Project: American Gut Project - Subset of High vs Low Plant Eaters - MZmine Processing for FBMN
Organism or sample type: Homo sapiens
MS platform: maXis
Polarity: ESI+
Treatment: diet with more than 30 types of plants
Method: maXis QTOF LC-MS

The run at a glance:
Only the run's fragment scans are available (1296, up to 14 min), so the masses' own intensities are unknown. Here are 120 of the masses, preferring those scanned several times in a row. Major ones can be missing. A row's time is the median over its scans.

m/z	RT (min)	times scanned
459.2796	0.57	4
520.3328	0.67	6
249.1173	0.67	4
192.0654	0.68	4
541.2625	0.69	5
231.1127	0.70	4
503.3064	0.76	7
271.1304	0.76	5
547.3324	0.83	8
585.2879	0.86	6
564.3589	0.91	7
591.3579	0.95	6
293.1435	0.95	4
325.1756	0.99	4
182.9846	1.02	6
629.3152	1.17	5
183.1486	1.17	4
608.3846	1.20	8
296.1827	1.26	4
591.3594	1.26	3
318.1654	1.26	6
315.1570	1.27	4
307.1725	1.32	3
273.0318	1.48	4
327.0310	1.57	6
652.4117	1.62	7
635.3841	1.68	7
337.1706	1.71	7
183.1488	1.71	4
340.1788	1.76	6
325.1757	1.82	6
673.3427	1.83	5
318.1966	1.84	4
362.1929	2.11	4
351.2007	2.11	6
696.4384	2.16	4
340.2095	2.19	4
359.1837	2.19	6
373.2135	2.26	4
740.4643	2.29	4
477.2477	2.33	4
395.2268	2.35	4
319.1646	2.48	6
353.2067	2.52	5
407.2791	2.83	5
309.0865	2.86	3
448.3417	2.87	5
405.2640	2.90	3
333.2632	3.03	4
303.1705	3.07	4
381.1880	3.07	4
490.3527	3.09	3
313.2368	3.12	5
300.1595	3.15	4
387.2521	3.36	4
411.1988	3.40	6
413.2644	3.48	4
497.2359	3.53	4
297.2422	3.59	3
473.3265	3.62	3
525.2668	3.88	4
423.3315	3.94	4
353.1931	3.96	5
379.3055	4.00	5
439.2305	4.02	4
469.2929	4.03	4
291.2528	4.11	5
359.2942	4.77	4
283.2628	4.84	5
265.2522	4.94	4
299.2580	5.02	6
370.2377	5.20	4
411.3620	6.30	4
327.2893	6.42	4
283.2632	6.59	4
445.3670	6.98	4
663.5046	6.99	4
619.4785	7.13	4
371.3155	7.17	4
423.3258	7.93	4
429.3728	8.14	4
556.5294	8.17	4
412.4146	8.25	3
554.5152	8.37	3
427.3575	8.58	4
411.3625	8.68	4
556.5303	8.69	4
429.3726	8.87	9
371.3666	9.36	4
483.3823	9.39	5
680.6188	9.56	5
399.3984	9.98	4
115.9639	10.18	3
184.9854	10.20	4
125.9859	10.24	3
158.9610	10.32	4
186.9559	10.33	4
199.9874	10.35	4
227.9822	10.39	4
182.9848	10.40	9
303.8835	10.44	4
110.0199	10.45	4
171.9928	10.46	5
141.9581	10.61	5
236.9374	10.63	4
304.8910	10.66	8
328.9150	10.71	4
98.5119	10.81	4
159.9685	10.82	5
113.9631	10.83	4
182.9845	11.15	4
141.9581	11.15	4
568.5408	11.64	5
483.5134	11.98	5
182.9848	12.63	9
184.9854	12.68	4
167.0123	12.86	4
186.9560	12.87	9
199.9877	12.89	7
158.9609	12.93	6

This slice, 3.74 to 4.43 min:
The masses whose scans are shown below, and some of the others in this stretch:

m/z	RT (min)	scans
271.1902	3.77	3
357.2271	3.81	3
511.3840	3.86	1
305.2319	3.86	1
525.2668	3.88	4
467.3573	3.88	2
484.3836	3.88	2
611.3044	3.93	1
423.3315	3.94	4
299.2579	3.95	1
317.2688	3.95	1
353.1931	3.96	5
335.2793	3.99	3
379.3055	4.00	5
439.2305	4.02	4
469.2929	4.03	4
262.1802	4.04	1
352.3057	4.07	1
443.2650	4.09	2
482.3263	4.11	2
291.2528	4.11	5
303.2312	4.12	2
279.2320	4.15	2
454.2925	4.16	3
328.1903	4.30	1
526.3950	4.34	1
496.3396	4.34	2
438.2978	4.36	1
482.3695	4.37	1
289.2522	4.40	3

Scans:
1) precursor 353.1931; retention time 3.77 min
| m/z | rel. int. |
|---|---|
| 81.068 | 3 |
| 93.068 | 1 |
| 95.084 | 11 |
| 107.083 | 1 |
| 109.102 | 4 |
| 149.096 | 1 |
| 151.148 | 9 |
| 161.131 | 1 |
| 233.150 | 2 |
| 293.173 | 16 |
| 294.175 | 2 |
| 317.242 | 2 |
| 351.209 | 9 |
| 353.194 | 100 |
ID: Tentative composition C17H30NaO6+. A better scan would help confirm this. Confidence 0.84.
Fragment ions: 95.084 C7H11+; 149.096 C10H13O+; 151.148 C11H19+; 233.150 C13H22NaO2+ (C4H8O4 lost); 293.173 C17H25O4+; 353.194 precursor

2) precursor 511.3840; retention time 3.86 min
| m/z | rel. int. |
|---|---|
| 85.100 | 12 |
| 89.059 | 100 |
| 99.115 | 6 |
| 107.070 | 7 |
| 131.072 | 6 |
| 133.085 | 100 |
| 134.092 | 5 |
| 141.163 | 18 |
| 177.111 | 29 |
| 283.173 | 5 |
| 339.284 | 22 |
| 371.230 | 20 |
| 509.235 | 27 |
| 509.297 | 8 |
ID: C26H55O9+; most likely C26H54O9 as [M+H]+. No structure assigned. Confidence 0.93.
Fragment ions: 85.100 C6H13+; 89.059 C4H9O2+; 107.070 C4H11O3+; 133.085 C6H13O3+; 141.163 C10H21+; 177.111 C8H17O4+; 283.173 C12H27O7+

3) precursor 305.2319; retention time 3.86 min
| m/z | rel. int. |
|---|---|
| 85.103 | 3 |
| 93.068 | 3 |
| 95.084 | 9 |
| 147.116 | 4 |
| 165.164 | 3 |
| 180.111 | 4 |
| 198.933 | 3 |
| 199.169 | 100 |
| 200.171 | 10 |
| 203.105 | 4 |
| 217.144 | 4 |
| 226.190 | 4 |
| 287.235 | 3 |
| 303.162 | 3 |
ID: Formula candidates: C16H33O5+, score 0.18. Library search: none.

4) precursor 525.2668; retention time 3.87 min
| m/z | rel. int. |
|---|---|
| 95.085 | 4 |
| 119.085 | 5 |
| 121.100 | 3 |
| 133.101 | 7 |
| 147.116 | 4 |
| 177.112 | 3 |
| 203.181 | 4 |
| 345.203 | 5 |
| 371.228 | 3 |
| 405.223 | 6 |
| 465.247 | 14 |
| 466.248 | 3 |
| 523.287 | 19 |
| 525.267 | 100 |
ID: Neutral losses: C6H12O6 to 345.203. Small ions: 133.101 C10H13+, 121.100 C9H13+, 119.085 C9H11+, 95.085 C7H11+. Formula: undetermined. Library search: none.

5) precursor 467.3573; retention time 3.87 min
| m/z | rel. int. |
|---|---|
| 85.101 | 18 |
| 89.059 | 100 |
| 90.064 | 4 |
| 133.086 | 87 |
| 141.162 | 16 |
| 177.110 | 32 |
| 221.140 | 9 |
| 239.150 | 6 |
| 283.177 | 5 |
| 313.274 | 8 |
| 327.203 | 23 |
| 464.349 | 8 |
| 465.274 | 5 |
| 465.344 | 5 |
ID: Ion formula C24H51O8+; adduct and structure open. Another ion of the same compound would help confirm this. Confidence 0.95.
Fragment ions: 85.101 C6H13+; 89.059 C4H9O2+; 133.086 C6H13O3+

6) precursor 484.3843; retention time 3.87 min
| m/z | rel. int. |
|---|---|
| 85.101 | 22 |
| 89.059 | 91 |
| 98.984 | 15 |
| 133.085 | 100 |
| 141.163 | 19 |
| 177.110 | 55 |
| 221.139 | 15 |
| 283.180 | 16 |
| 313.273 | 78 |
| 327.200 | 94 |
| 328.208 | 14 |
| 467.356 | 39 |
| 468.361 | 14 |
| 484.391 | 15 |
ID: [M+NH4]+ of C24H50O8; a weak lead is CCCCCCCCCCOCCOCCOCCOCCOCCOCCOCCO or something close to it. Confidence 0.52.
Fragment ions: 85.101 C6H13+; 89.059 C4H9O2+; 133.085 C6H13O3+; 141.163 C10H21+; 221.139 C13H19NO2+•; 327.200 C14H31O8+ (C10H23N lost); 467.356 C24H51O8+ (NH3 lost)

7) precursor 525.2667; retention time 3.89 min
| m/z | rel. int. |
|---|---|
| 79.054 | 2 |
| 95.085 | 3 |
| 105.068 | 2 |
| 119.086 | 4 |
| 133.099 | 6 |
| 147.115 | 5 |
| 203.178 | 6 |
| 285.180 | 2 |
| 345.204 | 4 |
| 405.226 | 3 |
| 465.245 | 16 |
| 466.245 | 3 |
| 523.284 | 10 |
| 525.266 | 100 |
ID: Neutral losses: C2H4O2 to 465.245, C6H12O6 to 345.204. Small ions: 119.086 C9H11+, 95.085 C7H11+, 79.054 C6H7+. Formula: undetermined. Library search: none.

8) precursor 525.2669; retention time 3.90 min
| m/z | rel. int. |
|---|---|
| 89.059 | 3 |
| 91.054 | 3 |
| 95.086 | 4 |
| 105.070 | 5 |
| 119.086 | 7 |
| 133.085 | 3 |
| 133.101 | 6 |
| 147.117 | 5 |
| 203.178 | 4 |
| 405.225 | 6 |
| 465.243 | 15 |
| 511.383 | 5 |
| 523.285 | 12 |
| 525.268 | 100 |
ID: Small ions: 133.101 C10H13+, 119.086 C9H11+, 105.070 C8H9+, 95.086 C7H11+, 91.054 C7H7+, 89.059 C4H9O2+. Formula: undetermined. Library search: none.

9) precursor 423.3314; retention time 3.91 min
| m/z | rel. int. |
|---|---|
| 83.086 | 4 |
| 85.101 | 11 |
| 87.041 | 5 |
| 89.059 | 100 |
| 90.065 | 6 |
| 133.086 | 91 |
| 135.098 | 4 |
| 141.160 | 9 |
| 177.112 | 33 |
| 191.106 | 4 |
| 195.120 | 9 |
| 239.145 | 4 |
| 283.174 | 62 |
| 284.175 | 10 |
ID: [M+H]+ of C22H46O7; a weak lead is CCCCCCCCCCOCCOCCOCCOCCOCCOCCO or something close to it. Confidence 0.61.
Fragment ions: 85.101 C6H13+; 89.059 C4H9O2+; 133.086 C6H13O3+; 177.112 C8H17O4+; 191.106 C12H15O2+; 283.174 C12H27O7+ (C10H20 lost)

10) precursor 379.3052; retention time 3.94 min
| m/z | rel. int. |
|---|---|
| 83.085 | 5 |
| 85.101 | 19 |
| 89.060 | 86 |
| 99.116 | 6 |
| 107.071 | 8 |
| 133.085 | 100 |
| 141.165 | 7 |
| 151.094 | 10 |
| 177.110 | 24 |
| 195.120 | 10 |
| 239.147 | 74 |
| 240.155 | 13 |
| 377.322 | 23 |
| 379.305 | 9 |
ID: C20H43O6+; most likely C20H42O6 as [M+H]+. No structure assigned. A better scan would help confirm this. Confidence 0.71.
Chance of each structure for C20H42O6 [M+H]+: 2-[2-[2-[2-(2-decoxyethoxy)ethoxy]ethoxy]ethoxy]ethanol, CCCCCCCCCCOCCOCCOCCOCCOCCO: 0.28; CC(C)CCCCCCCOCCOCCOCCOCCOCCO: 0.06; CCCCCCC(C)CCOCCOCCOCCOCCOCCO: 0.04; CCCCCCCC(C)COCCOCCOCCOCCOCCO: 0.03; something else: 0.59
Fragment ions: 83.085 C6H11+; 85.101 C6H13+; 89.060 C4H9O2+; 99.116 C7H15+; 133.085 C6H13O3+; 239.147 C10H23O6+ (C10H20 lost); 379.305 precursor

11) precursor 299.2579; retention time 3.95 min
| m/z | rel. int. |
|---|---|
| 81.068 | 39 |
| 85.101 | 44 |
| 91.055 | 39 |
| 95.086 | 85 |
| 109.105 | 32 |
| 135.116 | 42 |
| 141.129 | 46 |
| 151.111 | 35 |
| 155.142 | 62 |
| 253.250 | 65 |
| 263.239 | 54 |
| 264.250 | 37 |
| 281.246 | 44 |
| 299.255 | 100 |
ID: Neutral losses: H2O to 281.246. Small ions: 155.142 C10H19O+, 95.086 C7H11+, 85.101 C6H13+. Formula: undetermined. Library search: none.

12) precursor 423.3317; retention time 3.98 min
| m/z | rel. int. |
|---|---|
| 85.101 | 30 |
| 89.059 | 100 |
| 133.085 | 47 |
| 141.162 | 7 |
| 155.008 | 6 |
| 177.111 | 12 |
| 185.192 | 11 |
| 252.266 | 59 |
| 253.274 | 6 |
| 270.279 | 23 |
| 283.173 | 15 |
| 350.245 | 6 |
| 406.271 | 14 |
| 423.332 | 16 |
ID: Tentative composition C22H47O7+. A better scan would help confirm this. Confidence 0.72.
Chance of each structure for C22H46O7 [M+H]+: CCCCCCCCCCOCCOCCOCCOCCOCCOCCO: 0.25; OCCCCCCCCCCCCOCCOCCOCCOCCOCCO: 0.03; something else: 0.72
Fragment ions: 85.101 C6H13+; 89.059 C4H9O2+; 133.085 C6H13O3+; 177.111 C8H17O4+; 423.332 precursor

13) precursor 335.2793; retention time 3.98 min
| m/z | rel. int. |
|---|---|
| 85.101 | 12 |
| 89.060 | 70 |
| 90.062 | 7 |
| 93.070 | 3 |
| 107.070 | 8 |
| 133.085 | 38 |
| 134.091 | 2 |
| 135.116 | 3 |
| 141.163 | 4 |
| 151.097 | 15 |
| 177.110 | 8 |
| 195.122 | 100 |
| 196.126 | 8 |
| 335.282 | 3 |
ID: [M+H]+ of C18H38O5; a weak lead is 2-[2-[2-(2-decoxyethoxy)ethoxy]ethoxy]ethanol, CCCCCCCCCCOCCOCCOCCOCCO or something close to it. Confidence 0.55.
Fragment ions: 85.101 C6H13+; 107.070 C4H11O3+; 141.163 C10H21+ (C8H18O5 lost); 151.097 C6H15O4+ (C12H24O lost); 195.122 C8H19O5+ (C10H20 lost); 335.282 precursor

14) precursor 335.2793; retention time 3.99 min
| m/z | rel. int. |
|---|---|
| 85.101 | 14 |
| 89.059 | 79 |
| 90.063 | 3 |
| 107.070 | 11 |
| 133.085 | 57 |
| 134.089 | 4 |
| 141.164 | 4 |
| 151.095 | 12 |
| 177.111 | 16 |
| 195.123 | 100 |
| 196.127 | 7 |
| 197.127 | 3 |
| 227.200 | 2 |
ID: [M+H]+ of C18H38O5; a weak lead is 2-[2-[2-(2-decoxyethoxy)ethoxy]ethoxy]ethanol, CCCCCCCCCCOCCOCCOCCOCCO or something close to it. Confidence 0.56.
Fragment ions: 85.101 C6H13+; 107.070 C4H11O3+; 141.164 C10H21+ (C8H18O5 lost); 195.123 C8H19O5+ (C10H20 lost)

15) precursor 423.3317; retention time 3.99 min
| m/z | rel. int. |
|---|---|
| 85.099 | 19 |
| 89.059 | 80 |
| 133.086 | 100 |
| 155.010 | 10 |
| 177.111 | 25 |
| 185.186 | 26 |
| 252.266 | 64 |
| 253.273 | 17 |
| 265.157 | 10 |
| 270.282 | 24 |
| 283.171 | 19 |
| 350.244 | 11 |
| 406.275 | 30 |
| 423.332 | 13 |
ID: C22H47O7+; most likely C22H46O7 as [M+H]+. No structure assigned.

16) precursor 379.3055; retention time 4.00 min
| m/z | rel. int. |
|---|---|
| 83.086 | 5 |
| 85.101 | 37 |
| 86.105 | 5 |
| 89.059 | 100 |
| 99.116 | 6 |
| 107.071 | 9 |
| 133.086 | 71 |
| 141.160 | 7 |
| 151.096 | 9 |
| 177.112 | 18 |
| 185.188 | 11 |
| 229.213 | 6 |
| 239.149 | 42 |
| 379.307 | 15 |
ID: C20H43O6+; most likely C20H42O6 as [M+H]+. No structure assigned. Confidence 0.96.
Fragment ions: 83.086 C6H11+; 85.101 C6H13+; 89.059 C4H9O2+; 107.071 C4H11O3+; 133.086 C6H13O3+; 151.096 C6H15O4+; 177.112 C8H17O4+; 379.307 precursor

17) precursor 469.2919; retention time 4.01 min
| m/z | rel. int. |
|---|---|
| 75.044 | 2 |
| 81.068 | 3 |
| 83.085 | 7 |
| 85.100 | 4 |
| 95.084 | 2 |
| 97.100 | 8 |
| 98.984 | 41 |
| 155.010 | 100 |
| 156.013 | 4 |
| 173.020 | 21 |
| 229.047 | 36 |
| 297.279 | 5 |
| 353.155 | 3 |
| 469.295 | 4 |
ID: Lipid LPG O-16:1 (C22H45O8P, [M+H]+); chains and positions are not fixed. Confidence 0.92.
Fragment ions: 83.085 C6H11+; 97.100 C7H13+; 98.984 H4O4P+; 155.010 C3H8O5P+; 173.020 C3H10O6P+; 229.047 C6H14O7P+; 469.295 precursor

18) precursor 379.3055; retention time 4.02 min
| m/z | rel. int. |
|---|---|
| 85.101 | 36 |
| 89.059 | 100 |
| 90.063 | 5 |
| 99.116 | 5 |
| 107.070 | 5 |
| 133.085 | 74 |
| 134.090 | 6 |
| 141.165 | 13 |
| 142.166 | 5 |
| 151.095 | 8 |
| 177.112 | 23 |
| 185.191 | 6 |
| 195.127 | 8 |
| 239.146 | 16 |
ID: C20H43O6+; most likely C20H42O6 as [M+H]+. No structure assigned. Confidence 0.95. Class: Organooxygen compounds.
Fragment ions: 85.101 C6H13+; 89.059 C4H9O2+; 99.116 C7H15+; 107.070 C4H11O3+; 133.085 C6H13O3+; 177.112 C8H17O4+

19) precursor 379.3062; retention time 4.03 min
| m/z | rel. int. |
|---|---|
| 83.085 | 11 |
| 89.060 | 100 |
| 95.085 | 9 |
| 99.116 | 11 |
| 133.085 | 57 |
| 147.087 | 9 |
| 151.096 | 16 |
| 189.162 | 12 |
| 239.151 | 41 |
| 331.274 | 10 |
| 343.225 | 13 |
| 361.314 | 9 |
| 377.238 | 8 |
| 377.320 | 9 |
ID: Tentative composition C20H43O6+. Confidence 0.58.
Chance of each structure for C20H42O6 [M+H]+: 2-[2-[2-[2-(2-decoxyethoxy)ethoxy]ethoxy]ethoxy]ethanol, CCCCCCCCCCOCCOCCOCCOCCOCCO: 0.43; something else: 0.57
Fragment ions: 83.085 C6H11+; 89.060 C4H9O2+; 95.085 C7H11+; 99.116 C7H15+; 133.085 C6H13O3+; 151.096 C6H15O4+

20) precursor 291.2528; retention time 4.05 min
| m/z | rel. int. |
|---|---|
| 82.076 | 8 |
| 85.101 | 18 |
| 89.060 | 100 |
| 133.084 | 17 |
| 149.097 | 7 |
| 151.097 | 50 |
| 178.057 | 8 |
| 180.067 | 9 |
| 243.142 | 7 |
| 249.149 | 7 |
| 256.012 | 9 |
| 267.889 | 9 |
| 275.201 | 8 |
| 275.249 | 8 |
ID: C16H35O4+; most likely C16H34O4 as [M+H]+. No structure assigned. A better scan would help confirm this. Confidence 0.88.
Chance of each structure for C16H34O4 [M+H]+: 2-[2-(2-decoxyethoxy)ethoxy]ethanol, CCCCCCCCCCOCCOCCOCCO: 0.40; 2-[2-[2-(3-methylnonoxy)ethoxy]ethoxy]ethanol, CCCCCCC(C)CCOCCOCCOCCO: 0.03; something else: 0.57
Fragment ions: 85.101 C6H13+; 151.097 C6H15O4+ (C10H20 lost)

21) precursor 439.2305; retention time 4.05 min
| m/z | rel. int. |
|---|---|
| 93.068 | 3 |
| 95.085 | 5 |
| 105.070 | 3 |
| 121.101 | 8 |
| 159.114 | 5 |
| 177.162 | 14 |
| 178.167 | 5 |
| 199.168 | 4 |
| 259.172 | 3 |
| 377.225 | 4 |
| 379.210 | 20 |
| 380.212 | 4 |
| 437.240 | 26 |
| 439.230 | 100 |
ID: Tentative composition C21H36NaO8+. A better scan would help confirm this. Confidence 0.78.
Fragment ions: 95.085 C7H11+; 105.070 C8H9+; 121.101 C9H13+; 177.162 C13H21+; 379.210 C21H31O6+; 439.230 precursor

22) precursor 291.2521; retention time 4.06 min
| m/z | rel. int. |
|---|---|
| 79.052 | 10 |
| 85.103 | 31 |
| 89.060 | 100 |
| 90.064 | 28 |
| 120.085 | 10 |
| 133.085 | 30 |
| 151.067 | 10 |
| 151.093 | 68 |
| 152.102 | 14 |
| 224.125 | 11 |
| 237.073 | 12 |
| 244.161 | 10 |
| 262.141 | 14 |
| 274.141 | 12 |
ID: C16H35O4+; most likely C16H34O4 as [M+H]+. No structure assigned. Some main peaks are unassigned, so the spectrum may be mixed.

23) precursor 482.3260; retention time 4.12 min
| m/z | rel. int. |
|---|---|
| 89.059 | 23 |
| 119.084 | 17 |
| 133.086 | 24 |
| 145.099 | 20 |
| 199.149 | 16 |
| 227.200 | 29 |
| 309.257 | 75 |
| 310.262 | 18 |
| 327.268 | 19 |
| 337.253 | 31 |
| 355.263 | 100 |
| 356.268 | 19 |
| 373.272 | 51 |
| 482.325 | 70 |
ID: C30H44NO4+; most likely C30H43NO4 as [M+H]+. No structure assigned. Confidence 0.75.
Chance of each structure for C30H43NO4 [M+H]+: CC(CCC(=O)Nc1ccc(O)cc1)C1CCC2C3CCC4CC(O)CCC4(C)C3CC(=O)C12C (in silico): 0.07; CC(CCC(=O)Nc1ccccc1O)C1CCC2C3CCC4CC(O)CCC4(C)C3CC(=O)C12C (in silico): 0.06; something else: 0.87
Fragment ions: 227.200 C14H27O2+; 309.257 C23H33+ (C7H11NO4 lost); 327.268 C23H35O+ (C7H9NO3 lost); 337.253 C24H33O+ (C6H11NO3 lost); 355.263 C24H35O2+ (C6H9NO2 lost); 373.272 C24H37O3+ (C6H7NO lost); 482.325 precursor

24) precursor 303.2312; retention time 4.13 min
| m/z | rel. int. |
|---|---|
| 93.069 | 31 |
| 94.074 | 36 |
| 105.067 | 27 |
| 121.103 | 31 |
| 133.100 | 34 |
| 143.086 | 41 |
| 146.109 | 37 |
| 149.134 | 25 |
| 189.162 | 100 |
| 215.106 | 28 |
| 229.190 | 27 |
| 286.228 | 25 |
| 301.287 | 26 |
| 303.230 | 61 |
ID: Ion formula C20H31O2+; adduct and structure open.

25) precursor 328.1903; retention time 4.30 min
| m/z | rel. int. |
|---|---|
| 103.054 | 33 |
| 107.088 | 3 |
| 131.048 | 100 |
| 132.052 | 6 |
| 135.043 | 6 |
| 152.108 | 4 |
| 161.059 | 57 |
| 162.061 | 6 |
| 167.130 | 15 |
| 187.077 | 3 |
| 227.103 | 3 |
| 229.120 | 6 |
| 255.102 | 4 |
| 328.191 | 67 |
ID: Ion formula C20H26NO3+; adduct and structure open. Confidence 1.00.
Fragment ions: 103.054 C8H7+; 131.048 C9H7O+ (C11H19NO2 lost); 135.043 C8H7O2+ (C12H19NO lost); 161.059 C10H9O2+ (C10H17NO lost); 328.191 precursor

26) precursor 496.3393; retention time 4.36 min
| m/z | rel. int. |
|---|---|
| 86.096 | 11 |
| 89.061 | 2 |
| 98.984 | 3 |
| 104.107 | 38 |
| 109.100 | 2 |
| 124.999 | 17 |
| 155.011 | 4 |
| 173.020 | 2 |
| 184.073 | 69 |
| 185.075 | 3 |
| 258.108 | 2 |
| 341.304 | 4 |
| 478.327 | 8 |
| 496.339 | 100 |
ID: Lipid: LPC 16:0 (C24H50NO7P, [M+H]+).
Fragment ions: 86.096 C5H12N+; 98.984 H4O4P+; 104.107 C5H14NO+; 124.999 C2H6O4P+; 155.011 C3H8O5P+; 184.073 C5H15NO4P+; 341.304 C21H41O3+ (C3H10NO4P lost); 478.327 C24H49NO6P+ (H2O lost); 496.339 precursor

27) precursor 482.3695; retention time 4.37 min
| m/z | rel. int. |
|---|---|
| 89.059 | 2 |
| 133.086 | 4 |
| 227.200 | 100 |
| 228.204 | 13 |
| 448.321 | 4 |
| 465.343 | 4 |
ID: Likely CCCCCCCCCCCC(=O)OCCOCCOCCOCCOCCOCCO or a close isomer (C24H48O8, [M+NH4]+). Confidence 0.77.
Fragment ions: 227.200 C14H27O2+

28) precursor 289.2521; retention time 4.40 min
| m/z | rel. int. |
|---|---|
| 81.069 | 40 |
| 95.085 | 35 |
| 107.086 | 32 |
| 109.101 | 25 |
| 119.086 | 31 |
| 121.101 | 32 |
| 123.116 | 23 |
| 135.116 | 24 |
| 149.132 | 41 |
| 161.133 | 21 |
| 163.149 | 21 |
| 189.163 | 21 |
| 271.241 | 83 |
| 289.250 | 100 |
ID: Ion formula C20H33O+; adduct and structure open. Confidence 1.00.
Fragment ions: 81.069 C6H9+; 95.085 C7H11+ (C13H22O lost); 107.086 C8H11+ (C12H22O lost); 109.101 C8H13+ (C12H20O lost); 119.086 C9H11+ (C11H22O lost); 121.101 C9H13+ (C11H20O lost); 123.116 C9H15+ (C11H18O lost); 135.116 C10H15+ (C10H18O lost); 149.132 C11H17+ (C9H16O lost); 161.133 C12H17+ (C8H16O lost); 189.163 C14H21+ (C6H12O lost); 271.241 C20H31+ (H2O lost); 289.250 precursor

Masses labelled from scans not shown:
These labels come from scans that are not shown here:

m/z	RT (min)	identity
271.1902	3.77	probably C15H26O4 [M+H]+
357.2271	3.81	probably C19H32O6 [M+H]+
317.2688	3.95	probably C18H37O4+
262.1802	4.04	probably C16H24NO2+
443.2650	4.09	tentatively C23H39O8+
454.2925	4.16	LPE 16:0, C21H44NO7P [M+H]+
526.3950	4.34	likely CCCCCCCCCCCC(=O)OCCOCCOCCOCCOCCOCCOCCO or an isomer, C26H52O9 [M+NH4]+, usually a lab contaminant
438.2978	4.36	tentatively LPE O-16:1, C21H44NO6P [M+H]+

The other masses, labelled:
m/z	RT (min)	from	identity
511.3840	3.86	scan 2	probably C26H54O9 [M+H]+, in a PEG-type series, so probably a contaminant
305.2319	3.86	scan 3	no label
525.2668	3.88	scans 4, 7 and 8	no label
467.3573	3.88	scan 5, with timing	probably [M+H]+ of the molecule that gives 484.3836 (tentatively CCCCCCCCCCOCCOCCOCCOCCOCCOCCOCCO or an isomer), usually a lab contaminant
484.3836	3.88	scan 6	tentatively CCCCCCCCCCOCCOCCOCCOCCOCCOCCOCCO or an isomer, C24H50O8 [M+NH4]+, usually a lab contaminant
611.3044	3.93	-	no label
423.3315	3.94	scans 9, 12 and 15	tentatively CCCCCCCCCCOCCOCCOCCOCCOCCOCCO or an isomer, C22H46O7 [M+H]+, usually a lab contaminant
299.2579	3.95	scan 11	no label
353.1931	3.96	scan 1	tentatively C17H30NaO6+
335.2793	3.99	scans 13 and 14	tentatively 2-[2-[2-(2-decoxyethoxy)ethoxy]ethoxy]ethanol or an isomer, C18H38O5 [M+H]+, usually a lab contaminant
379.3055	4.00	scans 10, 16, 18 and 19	probably C20H42O6 [M+H]+, in a PEG-type series, so probably a contaminant
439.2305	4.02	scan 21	tentatively C21H36NaO8+
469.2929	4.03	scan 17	LPG O-16:1, C22H45O8P [M+H]+
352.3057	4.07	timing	probably [M+NH4]+ of the molecule that gives 335.2793 (C18H38O5), usually a lab contaminant
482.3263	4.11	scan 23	probably C30H43NO4 [M+H]+
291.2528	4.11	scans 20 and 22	probably C16H34O4 [M+H]+, in a PEG-type series, so probably a contaminant
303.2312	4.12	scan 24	probably C20H31O2+
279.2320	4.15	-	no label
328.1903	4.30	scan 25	C20H26NO3+
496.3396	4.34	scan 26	LPC 16:0, C24H50NO7P [M+H]+
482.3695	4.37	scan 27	likely CCCCCCCCCCCC(=O)OCCOCCOCCOCCOCCOCCO or an isomer, C24H48O8 [M+NH4]+, usually a lab contaminant
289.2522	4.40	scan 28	C20H33O+

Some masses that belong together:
- At 3.88 min, 2 masses probably come from one molecule, tentatively CCCCCCCCCCOCCOCCOCCOCCOCCOCCOCCO or an isomer (C24H50O8), usually a lab contaminant: 484.3836 [M+NH4]+ and 467.3573 [M+H]+.
- At 3.99 min, 2 masses probably come from one molecule, tentatively 2-[2-[2-(2-decoxyethoxy)ethoxy]ethoxy]ethanol or an isomer (C18H38O5), usually a lab contaminant: 335.2793 [M+H]+ and 352.3057 [M+NH4]+.